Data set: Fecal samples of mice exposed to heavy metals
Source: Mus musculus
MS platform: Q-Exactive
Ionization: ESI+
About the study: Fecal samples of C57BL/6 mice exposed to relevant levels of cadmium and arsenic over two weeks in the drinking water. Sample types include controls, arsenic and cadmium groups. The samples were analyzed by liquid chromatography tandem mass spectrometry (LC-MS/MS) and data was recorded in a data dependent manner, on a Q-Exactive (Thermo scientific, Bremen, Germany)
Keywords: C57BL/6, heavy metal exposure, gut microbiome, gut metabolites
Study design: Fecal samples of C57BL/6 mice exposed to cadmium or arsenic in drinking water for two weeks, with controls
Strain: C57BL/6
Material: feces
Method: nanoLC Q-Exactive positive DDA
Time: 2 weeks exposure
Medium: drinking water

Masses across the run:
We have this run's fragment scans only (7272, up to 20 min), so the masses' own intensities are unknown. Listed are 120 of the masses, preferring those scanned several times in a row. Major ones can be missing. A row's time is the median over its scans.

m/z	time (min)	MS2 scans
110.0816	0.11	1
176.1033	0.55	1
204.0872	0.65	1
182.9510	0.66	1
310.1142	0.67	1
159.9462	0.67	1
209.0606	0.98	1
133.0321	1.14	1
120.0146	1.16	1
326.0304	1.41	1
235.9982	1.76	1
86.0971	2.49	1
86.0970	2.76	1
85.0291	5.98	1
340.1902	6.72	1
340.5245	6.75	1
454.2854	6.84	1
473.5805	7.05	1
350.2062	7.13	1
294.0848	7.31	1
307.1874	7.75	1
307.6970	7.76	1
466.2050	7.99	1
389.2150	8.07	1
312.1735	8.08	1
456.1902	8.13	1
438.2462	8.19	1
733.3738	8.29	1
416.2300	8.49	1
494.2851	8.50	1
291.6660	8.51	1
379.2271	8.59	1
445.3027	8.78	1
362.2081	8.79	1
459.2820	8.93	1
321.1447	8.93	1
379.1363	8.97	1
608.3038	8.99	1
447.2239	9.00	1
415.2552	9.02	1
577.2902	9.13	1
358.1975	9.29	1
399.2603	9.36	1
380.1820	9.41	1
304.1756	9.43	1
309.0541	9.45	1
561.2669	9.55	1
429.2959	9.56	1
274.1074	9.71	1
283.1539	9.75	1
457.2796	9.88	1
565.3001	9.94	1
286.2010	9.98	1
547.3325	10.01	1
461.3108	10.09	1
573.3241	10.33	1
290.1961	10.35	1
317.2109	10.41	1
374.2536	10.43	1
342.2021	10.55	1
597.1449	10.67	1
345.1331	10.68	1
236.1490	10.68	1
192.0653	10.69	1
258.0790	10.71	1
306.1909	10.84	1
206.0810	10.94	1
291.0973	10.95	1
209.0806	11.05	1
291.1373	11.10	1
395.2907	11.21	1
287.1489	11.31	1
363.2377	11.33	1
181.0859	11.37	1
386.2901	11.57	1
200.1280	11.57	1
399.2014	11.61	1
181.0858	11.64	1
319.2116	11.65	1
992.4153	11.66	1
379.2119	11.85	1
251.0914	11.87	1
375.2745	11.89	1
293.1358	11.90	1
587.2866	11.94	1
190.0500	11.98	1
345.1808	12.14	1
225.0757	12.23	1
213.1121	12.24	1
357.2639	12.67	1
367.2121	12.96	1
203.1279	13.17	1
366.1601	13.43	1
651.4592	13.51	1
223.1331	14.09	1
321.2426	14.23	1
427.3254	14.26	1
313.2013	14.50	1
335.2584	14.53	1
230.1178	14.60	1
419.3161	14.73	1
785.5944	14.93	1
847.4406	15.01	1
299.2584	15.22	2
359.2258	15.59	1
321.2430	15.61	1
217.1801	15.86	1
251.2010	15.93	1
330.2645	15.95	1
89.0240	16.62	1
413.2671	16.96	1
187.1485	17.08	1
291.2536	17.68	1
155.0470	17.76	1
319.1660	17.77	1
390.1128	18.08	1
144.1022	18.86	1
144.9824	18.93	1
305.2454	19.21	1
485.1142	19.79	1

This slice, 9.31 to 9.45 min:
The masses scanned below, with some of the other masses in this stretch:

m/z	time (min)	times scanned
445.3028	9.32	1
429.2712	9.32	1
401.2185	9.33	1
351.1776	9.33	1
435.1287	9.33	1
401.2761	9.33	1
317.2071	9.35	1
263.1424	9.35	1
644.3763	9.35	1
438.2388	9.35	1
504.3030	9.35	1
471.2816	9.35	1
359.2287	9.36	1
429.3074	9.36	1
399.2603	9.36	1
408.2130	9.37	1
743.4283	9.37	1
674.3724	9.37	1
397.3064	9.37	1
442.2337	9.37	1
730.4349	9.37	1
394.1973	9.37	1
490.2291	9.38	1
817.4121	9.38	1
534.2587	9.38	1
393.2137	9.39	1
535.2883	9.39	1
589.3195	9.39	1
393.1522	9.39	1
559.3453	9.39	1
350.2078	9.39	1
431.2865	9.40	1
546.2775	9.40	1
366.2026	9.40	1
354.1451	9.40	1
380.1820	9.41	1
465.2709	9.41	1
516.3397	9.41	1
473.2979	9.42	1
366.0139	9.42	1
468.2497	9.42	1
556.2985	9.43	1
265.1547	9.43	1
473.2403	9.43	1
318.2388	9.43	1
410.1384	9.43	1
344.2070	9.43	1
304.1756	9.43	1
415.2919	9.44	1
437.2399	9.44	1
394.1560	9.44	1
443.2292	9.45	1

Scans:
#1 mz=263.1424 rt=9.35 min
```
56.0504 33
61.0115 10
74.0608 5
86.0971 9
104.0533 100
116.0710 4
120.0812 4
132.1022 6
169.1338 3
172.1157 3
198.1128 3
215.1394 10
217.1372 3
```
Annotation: Composition C11H23N2O3S+; not identified further. Class: Carboxylic acids and derivatives.
Peaks: 56.0504: C3H6N+; 61.0115: C2H5S+; 74.0608: C3H8NO+; 86.0971: C5H12N+; 104.0533: C4H10NS+; 116.0710: C5H10NO2+; 132.1022: C6H14NO2+; 215.1394: C10H19N2O3+

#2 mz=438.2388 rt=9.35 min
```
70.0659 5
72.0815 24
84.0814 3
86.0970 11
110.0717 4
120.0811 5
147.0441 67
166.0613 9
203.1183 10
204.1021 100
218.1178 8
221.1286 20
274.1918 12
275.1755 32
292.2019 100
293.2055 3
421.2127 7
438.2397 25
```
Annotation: Level 3: C25H31N3O4 | [M+H]+ | Dicoumaroyl Spermidine or isomer | O=C(C=Cc1ccc(O)cc1)NCCCCNCCCNC(=O)C=Cc1ccc(O)cc1. Class: Benzenoids > Benzene and substituted derivatives.
Peaks: 72.0815: C4H10N+; 147.0441: C9H7O2+; 203.1183: C12H15N2O+; 204.1021: C12H14NO2+; 221.1286: C12H17N2O2+; 274.1918: C16H24N3O+; 275.1755: C16H23N2O2+; 292.2019: C16H26N3O2+; 421.2127: C25H29N2O4+; 438.2397: C25H32N3O4+ (precursor)

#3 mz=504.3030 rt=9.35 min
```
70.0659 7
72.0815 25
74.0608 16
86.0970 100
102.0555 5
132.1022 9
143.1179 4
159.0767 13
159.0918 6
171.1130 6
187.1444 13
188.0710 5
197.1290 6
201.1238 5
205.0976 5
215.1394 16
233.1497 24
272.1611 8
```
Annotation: Composition C22H42N5O8+; not identified further.
Peaks: 70.0659: C4H8N+; 72.0815: C4H10N+; 74.0608: C3H8NO+; 86.0970: C5H12N+; 102.0555: C4H8NO2+; 132.1022: C6H14NO2+; 143.1179: C7H15N2O+; 159.0767: C6H11N2O3+; 159.0918: C10H11N2+; 171.1130: C8H15N2O2+; 187.1444: C9H19N2O2+; 188.0710: C11H10NO2+; 197.1290: C10H17N2O2+; 201.1238: C9H17N2O3+; 205.0976: C11H13N2O2+; 215.1394: C10H19N2O3+; 233.1497: C10H21N2O4+; 272.1611: C12H22N3O4+

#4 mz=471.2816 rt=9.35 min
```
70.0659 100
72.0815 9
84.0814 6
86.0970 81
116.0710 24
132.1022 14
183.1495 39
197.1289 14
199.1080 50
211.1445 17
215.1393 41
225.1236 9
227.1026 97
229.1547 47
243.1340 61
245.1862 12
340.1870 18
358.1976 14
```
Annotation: C22H39N4O7+; most likely C22H38N4O7 as [M+H]+. No structure assigned.
Peaks: 70.0659: C4H8N+; 72.0815: C4H10N+; 84.0814: C5H10N+; 86.0970: C5H12N+; 116.0710: C5H10NO2+; 132.1022: C6H14NO2+; 183.1495: C10H19N2O+; 197.1289: C10H17N2O2+; 199.1080: C9H15N2O3+; 211.1445: C11H19N2O2+; 215.1393: C10H19N2O3+; 225.1236: C11H17N2O3+; 227.1026: C10H15N2O4+; 229.1547: C11H21N2O3+; 243.1340: C11H19N2O4+; 245.1862: C12H25N2O3+; 340.1870: C16H26N3O5+; 358.1976: C16H28N3O6+

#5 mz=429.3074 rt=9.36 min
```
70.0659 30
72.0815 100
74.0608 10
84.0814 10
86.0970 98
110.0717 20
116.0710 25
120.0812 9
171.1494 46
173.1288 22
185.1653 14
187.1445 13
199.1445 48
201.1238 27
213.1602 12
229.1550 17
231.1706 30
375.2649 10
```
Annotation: C21H41N4O5+; most likely C21H40N4O5 as [M+H]+. No structure assigned.
Peaks: 70.0659: C4H8N+; 72.0815: C4H10N+; 74.0608: C3H8NO+; 84.0814: C5H10N+; 86.0970: C5H12N+; 110.0717: C5H8N3+; 116.0710: C5H10NO2+; 120.0812: C8H10N+; 171.1494: C9H19N2O+; 173.1288: C8H17N2O2+; 185.1653: C10H21N2O+; 187.1445: C9H19N2O2+; 199.1445: C10H19N2O2+; 201.1238: C9H17N2O3+; 213.1602: C11H21N2O2+; 229.1550: C11H21N2O3+; 231.1706: C11H23N2O3+
Chance of each structure for C21H40N4O5 [M+H]+: 9% CC(C)CC(NC(=O)C(NC(=O)C(N)C(C)C)C(C)C)C(=O)NC(C(=O)O)C(C)C (in silico); 3% CCC(C)C(NC(=O)C(NC(=O)C(N)C(C)C)C(C)C)C(=O)NC(C(=O)O)C(C)C (in silico); 88% other

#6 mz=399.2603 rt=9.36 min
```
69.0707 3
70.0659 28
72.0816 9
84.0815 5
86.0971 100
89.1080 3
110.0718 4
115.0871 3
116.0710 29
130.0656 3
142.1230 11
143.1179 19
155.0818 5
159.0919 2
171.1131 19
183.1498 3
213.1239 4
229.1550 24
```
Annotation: C19H35N4O5+; most likely C19H34N4O5 as [M+H]+. No structure assigned. Class: Polypeptides.
Peaks: 70.0659: C4H8N+; 72.0816: C4H10N+; 84.0815: C5H10N+; 86.0971: C5H12N+; 116.0710: C5H10NO2+; 142.1230: C8H16NO+; 143.1179: C7H15N2O+; 155.0818: C7H11N2O2+; 171.1131: C8H15N2O2+; 213.1239: C10H17N2O3+; 229.1550: C11H21N2O3+
Chance of each structure for C19H34N4O5 [M+H]+: 7% CCC(C)C(NC(=O)CN)C(=O)NC(C(=O)N1CCCC1C(=O)O)C(C)CC (in silico); 6% CCC(C)C(NC(=O)CN)C(=O)NC(CC(C)C)C(=O)N1CCCC1C(=O)O (in silico); 87% other

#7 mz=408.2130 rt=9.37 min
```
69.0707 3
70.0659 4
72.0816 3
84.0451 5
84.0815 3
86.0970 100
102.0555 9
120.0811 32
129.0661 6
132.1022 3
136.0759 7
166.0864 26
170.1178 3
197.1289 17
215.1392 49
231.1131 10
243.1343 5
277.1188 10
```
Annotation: [M+H]+ of C20H29N3O6; a weak lead is Ile-Glu-Phe, CCC(C)C(N)C(=O)NC(CCC(=O)O)C(=O)NC(Cc1ccccc1)C(=O)O or something close to it.
Peaks: 70.0659: C4H8N+; 84.0451: C4H6NO+; 86.0970: C5H12N+; 102.0555: C4H8NO2+; 120.0811: C8H10N+; 129.0661: C5H9N2O2+; 136.0759: C8H10NO+; 166.0864: C9H12NO2+; 197.1289: C10H17N2O2+; 215.1392: C10H19N2O3+; 231.1131: C13H15N2O2+; 243.1343: C11H19N2O4+; 277.1188: C14H17N2O4+
Chance of each structure for C20H29N3O6 [M+H]+: 28% Ile-Glu-Phe, CCC(C)C(N)C(=O)NC(CCC(=O)O)C(=O)NC(Cc1ccccc1)C(=O)O; 9% Leu-Glu-Phe, CC(C)CC(N)C(=O)NC(CCC(=O)O)C(=O)NC(Cc1ccccc1)C(=O)O; 4% Glu-Ile-Phe, CCC(C)C(NC(=O)C(N)CCC(=O)O)C(=O)NC(Cc1ccccc1)C(=O)O; 59% other

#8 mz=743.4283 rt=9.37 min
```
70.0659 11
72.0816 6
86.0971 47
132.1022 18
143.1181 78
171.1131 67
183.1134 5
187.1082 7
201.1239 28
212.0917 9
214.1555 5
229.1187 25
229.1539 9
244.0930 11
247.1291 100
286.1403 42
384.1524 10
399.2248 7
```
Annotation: Fragments with one fitting formula: 86.0971 C5H12N+, 72.0816 C4H10N+, 70.0659 C4H8N+. Commonly read as 86.0971 (leucine or isoleucine immonium), though other structures fit. No confident formula. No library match.

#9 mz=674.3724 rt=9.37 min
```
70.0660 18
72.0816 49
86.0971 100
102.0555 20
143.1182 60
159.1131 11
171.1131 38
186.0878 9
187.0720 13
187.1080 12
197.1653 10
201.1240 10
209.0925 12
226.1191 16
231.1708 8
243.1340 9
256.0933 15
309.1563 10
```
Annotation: Fragments with one fitting formula: 102.0555 C4H8NO2+, 86.0971 C5H12N+, 72.0816 C4H10N+, 70.0660 C4H8N+. Commonly read as 86.0971 (leucine or isoleucine immonium), 70.0660 (proline immonium), though other structures fit. No confident formula. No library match.

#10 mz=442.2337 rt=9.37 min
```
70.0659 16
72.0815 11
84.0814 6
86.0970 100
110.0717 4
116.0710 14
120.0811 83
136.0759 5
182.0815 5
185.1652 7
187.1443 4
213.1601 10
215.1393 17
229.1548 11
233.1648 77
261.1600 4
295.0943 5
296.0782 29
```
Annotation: C24H32N3O5+; most likely C24H31N3O5 as [M+H]+. No structure assigned.
Peaks: 70.0659: C4H8N+; 72.0815: C4H10N+; 84.0814: C5H10N+; 86.0970: C5H12N+; 110.0717: C5H8N3+; 116.0710: C5H10NO2+; 120.0811: C8H10N+; 136.0759: C8H10NO+; 182.0815: C9H12NO3+; 185.1652: C10H21N2O+; 187.1443: C9H19N2O2+; 213.1601: C11H21N2O2+; 215.1393: C10H19N2O3+; 229.1548: C11H21N2O3+; 233.1648: C14H21N2O+; 261.1600: C15H21N2O2+
Chance of each structure for C24H31N3O5 [M+H]+: 20% Ile-Phe-Tyr, CCC(C)C(N)C(=O)NC(Cc1ccccc1)C(=O)NC(Cc1ccc(O)cc1)C(=O)O; 80% other

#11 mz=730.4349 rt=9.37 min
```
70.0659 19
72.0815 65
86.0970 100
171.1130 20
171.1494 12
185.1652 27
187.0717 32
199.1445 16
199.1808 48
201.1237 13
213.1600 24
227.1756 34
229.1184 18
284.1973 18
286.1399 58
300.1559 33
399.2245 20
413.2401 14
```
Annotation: C33H60N7O11+; most likely C33H59N7O11 as [M+H]+. No structure assigned.
Peaks: 70.0659: C4H8N+; 72.0815: C4H10N+; 86.0970: C5H12N+; 171.1130: C8H15N2O2+; 171.1494: C9H19N2O+; 185.1652: C10H21N2O+; 187.0717: C7H11N2O4+; 199.1445: C10H19N2O2+; 199.1808: C11H23N2O+; 201.1237: C9H17N2O3+; 213.1600: C11H21N2O2+; 227.1756: C12H23N2O2+; 229.1184: C10H17N2O4+; 284.1973: C14H26N3O3+; 300.1559: C13H22N3O5+

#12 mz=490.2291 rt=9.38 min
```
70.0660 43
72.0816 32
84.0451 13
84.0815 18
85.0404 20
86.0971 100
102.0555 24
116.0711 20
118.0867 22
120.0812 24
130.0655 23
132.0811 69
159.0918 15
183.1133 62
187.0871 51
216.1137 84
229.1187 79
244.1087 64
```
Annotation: Composition C23H32N5O7+; not identified further. Class: Polypeptides.
Peaks: 70.0660: C4H8N+; 72.0816: C4H10N+; 84.0451: C4H6NO+; 84.0815: C5H10N+; 85.0404: C3H5N2O+; 86.0971: C5H12N+; 102.0555: C4H8NO2+; 116.0711: C5H10NO2+; 118.0867: C5H12NO2+; 120.0812: C8H10N+; 130.0655: C9H8N+; 132.0811: C9H10N+; 159.0918: C10H11N2+; 183.1133: C9H15N2O2+; 187.0871: C11H11N2O+; 216.1137: C12H14N3O+; 229.1187: C10H17N2O4+; 244.1087: C13H14N3O2+

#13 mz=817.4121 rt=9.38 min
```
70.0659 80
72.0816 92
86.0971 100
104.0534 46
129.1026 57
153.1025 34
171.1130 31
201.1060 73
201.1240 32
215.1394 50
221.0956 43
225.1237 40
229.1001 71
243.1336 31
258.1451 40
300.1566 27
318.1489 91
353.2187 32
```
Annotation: Best ion formula, uncertain: C38H57N8O12+. Another ion of the same compound would help confirm this.
Peaks: 70.0659: C4H8N+; 72.0816: C4H10N+; 86.0971: C5H12N+; 129.1026: C6H13N2O+; 153.1025: C8H13N2O+; 171.1130: C8H15N2O2+; 201.1240: C9H17N2O3+; 215.1394: C10H19N2O3+; 221.0956: C14H11N3+•; 225.1237: C11H17N2O3+; 258.1451: C11H20N3O4+

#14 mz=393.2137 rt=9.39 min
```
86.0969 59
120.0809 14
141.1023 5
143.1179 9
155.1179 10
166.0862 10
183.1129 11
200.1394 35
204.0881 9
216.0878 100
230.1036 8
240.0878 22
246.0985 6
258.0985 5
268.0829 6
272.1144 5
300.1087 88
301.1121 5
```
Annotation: [M+H]+ of C19H28N4O5; a weak lead is Leu-Asn-Phe, CC(C)CC(N)C(=O)NC(CC(N)=O)C(=O)NC(Cc1ccccc1)C(=O)O or something close to it. Class: Polypeptides.
Peaks: 86.0969: C5H12N+; 120.0809: C8H10N+; 141.1023: C7H13N2O+; 143.1179: C7H15N2O+; 155.1179: C8H15N2O+; 166.0862: C9H12NO2+; 183.1129: C9H15N2O2+; 200.1394: C9H18N3O2+; 204.0881: C8H14NO5+; 216.0878: C9H14NO5+; 230.1036: C10H16NO5+; 240.0878: C11H14NO5+

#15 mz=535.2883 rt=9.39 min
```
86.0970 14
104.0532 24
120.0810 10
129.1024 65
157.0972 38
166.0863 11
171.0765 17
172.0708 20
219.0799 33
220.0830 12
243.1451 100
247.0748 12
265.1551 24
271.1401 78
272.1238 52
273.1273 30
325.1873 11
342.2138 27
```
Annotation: Best ion formula, uncertain: C23H40N6NaO7+. Another ion of the same compound would help confirm this.
Peaks: 86.0970: C5H12N+; 120.0810: C8H10N+; 129.1024: C6H13N2O+; 157.0972: C7H13N2O2+; 166.0863: C9H12NO2+; 171.0765: C7H11N2O3+; 265.1551: C14H21N2O3+

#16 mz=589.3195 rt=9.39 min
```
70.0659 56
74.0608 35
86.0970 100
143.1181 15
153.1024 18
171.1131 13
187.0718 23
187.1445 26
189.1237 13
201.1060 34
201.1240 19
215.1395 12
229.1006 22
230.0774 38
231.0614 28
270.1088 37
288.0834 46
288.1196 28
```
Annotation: Best ion formula, uncertain: C25H45N6O10+. Another ion of the same compound would help confirm this.
Peaks: 70.0659: C4H8N+; 74.0608: C3H8NO+; 86.0970: C5H12N+; 143.1181: C7H15N2O+; 153.1024: C8H13N2O+; 171.1131: C8H15N2O2+; 187.0718: C7H11N2O4+; 187.1445: C9H19N2O2+; 189.1237: C8H17N2O3+; 201.1240: C9H17N2O3+; 215.1395: C10H19N2O3+; 230.0774: C8H12N3O5+; 231.0614: C8H11N2O6+; 270.1088: C11H16N3O5+; 288.1196: C11H18N3O6+

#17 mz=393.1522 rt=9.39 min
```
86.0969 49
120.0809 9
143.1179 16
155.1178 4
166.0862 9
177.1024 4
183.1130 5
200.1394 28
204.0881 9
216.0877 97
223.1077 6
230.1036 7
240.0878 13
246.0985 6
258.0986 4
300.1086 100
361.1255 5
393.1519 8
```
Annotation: [M+H]+ of C16H20N6O6; best candidate, uncertain: COC(=O)NC(C(=O)OC)C(O)Cc1c(C)nc2n(C)c3nc[nH]c3c(=O)n12.
Peaks: 86.0969: C5H12N+; 120.0809: C8H10N+; 143.1179: C7H15N2O+; 155.1178: C8H15N2O+; 166.0862: C9H12NO2+; 177.1024: C10H13N2O+; 183.1130: C9H15N2O2+; 216.0877: C9H14NO5+; 223.1077: C11H15N2O3+; 300.1086: C11H16N4O6+•; 361.1255: C15H17N6O5+; 393.1519: C16H21N6O6+ (precursor)
Chance of each structure for C16H20N6O6 [M+H]+: 63% COC(=O)NC(C(=O)OC)C(O)Cc1c(C)nc2n(C)c3nc[nH]c3c(=O)n12; 3% COC(=O)NC(CC(O)c1c(C)nc2n(C)c3nc[nH]c3c(=O)n12)C(=O)OC (in silico); 34% other

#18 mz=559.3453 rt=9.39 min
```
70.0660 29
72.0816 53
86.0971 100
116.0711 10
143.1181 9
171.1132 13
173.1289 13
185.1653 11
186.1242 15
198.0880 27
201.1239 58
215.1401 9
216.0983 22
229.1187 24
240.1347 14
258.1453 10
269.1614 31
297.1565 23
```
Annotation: C25H47N6O8+; most likely C25H46N6O8 as [M+H]+. No structure assigned.
Peaks: 70.0660: C4H8N+; 72.0816: C4H10N+; 86.0971: C5H12N+; 116.0711: C5H10NO2+; 143.1181: C7H15N2O+; 171.1132: C8H15N2O2+; 173.1289: C8H17N2O2+; 185.1653: C10H21N2O+; 186.1242: C8H16N3O2+; 198.0880: C8H12N3O3+; 201.1239: C9H17N2O3+; 215.1401: C10H19N2O3+; 216.0983: C8H14N3O4+; 229.1187: C10H17N2O4+; 240.1347: C11H18N3O3+; 258.1453: C11H20N3O4+

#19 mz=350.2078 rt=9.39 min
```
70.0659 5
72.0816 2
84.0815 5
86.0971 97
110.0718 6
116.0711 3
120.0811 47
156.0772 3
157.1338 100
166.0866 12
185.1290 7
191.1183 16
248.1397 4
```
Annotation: [M+H]+ of C18H27N3O4; a weak lead is Ala-Leu-Phe, CC(C)CC(NC(=O)C(C)N)C(=O)NC(Cc1ccccc1)C(=O)O or something close to it. Class: Polypeptides.
Peaks: 70.0659: C4H8N+; 84.0815: C5H10N+; 86.0971: C5H12N+; 110.0718: C5H8N3+; 120.0811: C8H10N+; 157.1338: C8H17N2O+; 166.0866: C9H12NO2+; 185.1290: C9H17N2O2+; 191.1183: C11H15N2O+
Chance of each structure for C18H27N3O4 [M+H]+: 40% Ala-Leu-Phe, CC(C)CC(NC(=O)C(C)N)C(=O)NC(Cc1ccccc1)C(=O)O; 4% Ala-Ile-Phe, CCC(C)C(NC(=O)C(C)N)C(=O)NC(Cc1ccccc1)C(=O)O; 3% Ala-Phe-Leu, CC(C)CC(NC(=O)C(Cc1ccccc1)NC(=O)C(C)N)C(=O)O; 53% other

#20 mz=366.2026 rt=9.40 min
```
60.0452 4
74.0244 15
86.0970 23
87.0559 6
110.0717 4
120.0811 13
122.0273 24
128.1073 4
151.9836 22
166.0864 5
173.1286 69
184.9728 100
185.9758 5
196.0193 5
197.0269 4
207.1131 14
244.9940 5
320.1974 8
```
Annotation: Composition C18H28N3O5+; not identified further. Much of the strong signal is not assigned to this ion.

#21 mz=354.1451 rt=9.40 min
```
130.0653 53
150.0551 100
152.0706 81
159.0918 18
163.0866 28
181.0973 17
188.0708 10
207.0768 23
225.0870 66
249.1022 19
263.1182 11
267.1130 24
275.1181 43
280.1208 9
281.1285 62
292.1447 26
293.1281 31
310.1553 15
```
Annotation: C19H20N3O4+; most likely C19H19N3O4 as [M+H]+. No structure assigned.
Peaks: 130.0653: C9H8N+; 150.0551: C8H8NO2+; 152.0706: C8H10NO2+; 159.0918: C10H11N2+; 163.0866: C9H11N2O+; 181.0973: C9H13N2O2+; 188.0708: C11H10NO2+; 207.0768: C10H11N2O3+; 225.0870: C10H13N2O4+; 249.1022: C16H13N2O+; 263.1182: C17H15N2O+; 267.1130: C16H15N2O2+; 275.1181: C18H15N2O+; 281.1285: C17H17N2O2+; 292.1447: C18H18N3O+; 293.1281: C18H17N2O2+; 310.1553: C18H20N3O2+
Chance of each structure for C19H19N3O4 [M+H]+: 46% Cc1ncc(CO)c(C2NC(C(=O)O)Cc3c2[nH]c2ccccc32)c1O; 9% Cc1ncc(CO)c(C=NC(Cc2c[nH]c3ccccc23)C(=O)O)c1O; 3% O=C(O)C1=CC(=CC=NC(Cc2c[nH]c3ccccc23)C(=O)O)CCN1; 42% other

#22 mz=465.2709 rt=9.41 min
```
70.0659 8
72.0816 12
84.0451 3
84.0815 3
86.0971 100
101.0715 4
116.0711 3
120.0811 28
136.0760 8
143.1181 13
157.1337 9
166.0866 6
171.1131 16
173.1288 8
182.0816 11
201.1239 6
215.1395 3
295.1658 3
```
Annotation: Composition C23H37N4O6+; not identified further. Class: Polypeptides.
Peaks: 70.0659: C4H8N+; 72.0816: C4H10N+; 86.0971: C5H12N+; 101.0715: C4H9N2O+; 120.0811: C8H10N+; 136.0760: C8H10NO+; 143.1181: C7H15N2O+; 157.1337: C8H17N2O+; 166.0866: C9H12NO2+; 171.1131: C8H15N2O2+; 173.1288: C8H17N2O2+; 182.0816: C9H12NO3+; 201.1239: C9H17N2O3+

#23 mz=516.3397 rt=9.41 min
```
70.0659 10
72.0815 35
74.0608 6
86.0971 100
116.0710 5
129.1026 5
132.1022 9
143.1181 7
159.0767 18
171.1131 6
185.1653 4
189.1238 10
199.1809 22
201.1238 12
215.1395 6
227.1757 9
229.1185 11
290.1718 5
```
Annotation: C24H46N5O7+; most likely C24H45N5O7 as [M+H]+. No structure assigned.
Peaks: 70.0659: C4H8N+; 72.0815: C4H10N+; 74.0608: C3H8NO+; 86.0971: C5H12N+; 116.0710: C5H10NO2+; 129.1026: C6H13N2O+; 132.1022: C6H14NO2+; 143.1181: C7H15N2O+; 159.0767: C6H11N2O3+; 171.1131: C8H15N2O2+; 185.1653: C10H21N2O+; 189.1238: C8H17N2O3+; 199.1809: C11H23N2O+; 201.1238: C9H17N2O3+; 215.1395: C10H19N2O3+; 227.1757: C12H23N2O2+; 229.1185: C10H17N2O4+; 290.1718: C12H24N3O5+

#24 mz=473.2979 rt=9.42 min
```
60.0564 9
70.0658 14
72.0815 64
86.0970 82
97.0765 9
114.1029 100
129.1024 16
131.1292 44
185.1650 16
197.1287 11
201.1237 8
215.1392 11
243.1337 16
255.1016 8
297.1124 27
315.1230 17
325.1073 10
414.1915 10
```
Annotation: C22H41N4O7+; most likely C22H40N4O7 as [M+H]+. No structure assigned.
Peaks: 70.0658: C4H8N+; 72.0815: C4H10N+; 86.0970: C5H12N+; 97.0765: C5H9N2+; 114.1029: C5H12N3+; 129.1024: C6H13N2O+; 131.1292: C5H15N4+; 185.1650: C10H21N2O+; 197.1287: C10H17N2O2+; 201.1237: C9H17N2O3+; 215.1392: C10H19N2O3+; 243.1337: C11H19N2O4+

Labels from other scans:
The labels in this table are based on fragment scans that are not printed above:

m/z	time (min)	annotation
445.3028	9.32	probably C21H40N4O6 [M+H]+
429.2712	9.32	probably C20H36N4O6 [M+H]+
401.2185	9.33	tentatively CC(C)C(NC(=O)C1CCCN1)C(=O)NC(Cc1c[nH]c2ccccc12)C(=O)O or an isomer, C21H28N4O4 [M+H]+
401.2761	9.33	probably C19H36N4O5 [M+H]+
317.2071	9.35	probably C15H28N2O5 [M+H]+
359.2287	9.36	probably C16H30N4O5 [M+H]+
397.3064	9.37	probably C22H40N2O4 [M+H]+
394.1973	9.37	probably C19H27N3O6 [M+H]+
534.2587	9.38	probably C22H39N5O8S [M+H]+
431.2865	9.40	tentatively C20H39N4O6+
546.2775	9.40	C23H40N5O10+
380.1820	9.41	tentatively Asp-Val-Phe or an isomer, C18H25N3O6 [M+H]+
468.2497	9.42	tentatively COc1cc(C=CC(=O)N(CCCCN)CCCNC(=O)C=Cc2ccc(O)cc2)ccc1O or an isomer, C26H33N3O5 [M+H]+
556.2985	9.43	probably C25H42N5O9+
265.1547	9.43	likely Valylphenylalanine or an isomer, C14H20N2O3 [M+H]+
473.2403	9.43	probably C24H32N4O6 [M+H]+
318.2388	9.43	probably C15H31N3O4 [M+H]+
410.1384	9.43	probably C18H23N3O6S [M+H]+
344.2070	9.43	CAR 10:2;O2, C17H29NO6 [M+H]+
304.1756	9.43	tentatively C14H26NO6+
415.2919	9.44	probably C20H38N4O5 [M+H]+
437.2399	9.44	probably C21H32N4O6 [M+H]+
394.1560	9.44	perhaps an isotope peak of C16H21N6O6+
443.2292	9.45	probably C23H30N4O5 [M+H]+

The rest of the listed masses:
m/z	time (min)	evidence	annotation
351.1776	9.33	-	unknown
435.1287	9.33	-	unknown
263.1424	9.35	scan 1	C11H23N2O3S+
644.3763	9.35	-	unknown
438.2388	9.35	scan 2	tentatively Dicoumaroyl Spermidine or an isomer, C25H31N3O4 [M+H]+
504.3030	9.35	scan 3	C22H42N5O8+
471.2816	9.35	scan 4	probably C22H38N4O7 [M+H]+
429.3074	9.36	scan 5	probably C21H40N4O5 [M+H]+
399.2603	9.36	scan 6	probably C19H34N4O5 [M+H]+
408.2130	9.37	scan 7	tentatively Ile-Glu-Phe or an isomer, C20H29N3O6 [M+H]+
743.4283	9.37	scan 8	unknown
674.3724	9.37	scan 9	unknown
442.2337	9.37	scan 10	probably C24H31N3O5 [M+H]+
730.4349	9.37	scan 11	probably C33H59N7O11 [M+H]+
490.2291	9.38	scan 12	C23H32N5O7+
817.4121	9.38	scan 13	tentatively C38H57N8O12+
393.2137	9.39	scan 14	tentatively Leu-Asn-Phe or an isomer, C19H28N4O5 [M+H]+
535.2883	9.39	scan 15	tentatively C23H40N6NaO7+
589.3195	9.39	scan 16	tentatively C25H45N6O10+
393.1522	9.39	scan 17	tentatively COC(=O)NC(C(=O)OC)C(O)Cc1c(C)nc2n(C)c3nc[nH]c3c(=O)n12, C16H20N6O6 [M+H]+
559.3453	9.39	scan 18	probably C25H46N6O8 [M+H]+
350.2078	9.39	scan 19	tentatively Ala-Leu-Phe or an isomer, C18H27N3O4 [M+H]+
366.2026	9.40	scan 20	probably C18H28N3O5+ (the spectrum may be mixed)
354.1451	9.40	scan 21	probably C19H19N3O4 [M+H]+
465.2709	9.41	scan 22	C23H37N4O6+
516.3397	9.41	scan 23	probably C24H45N5O7 [M+H]+
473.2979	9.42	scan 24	probably C22H40N4O7 [M+H]+
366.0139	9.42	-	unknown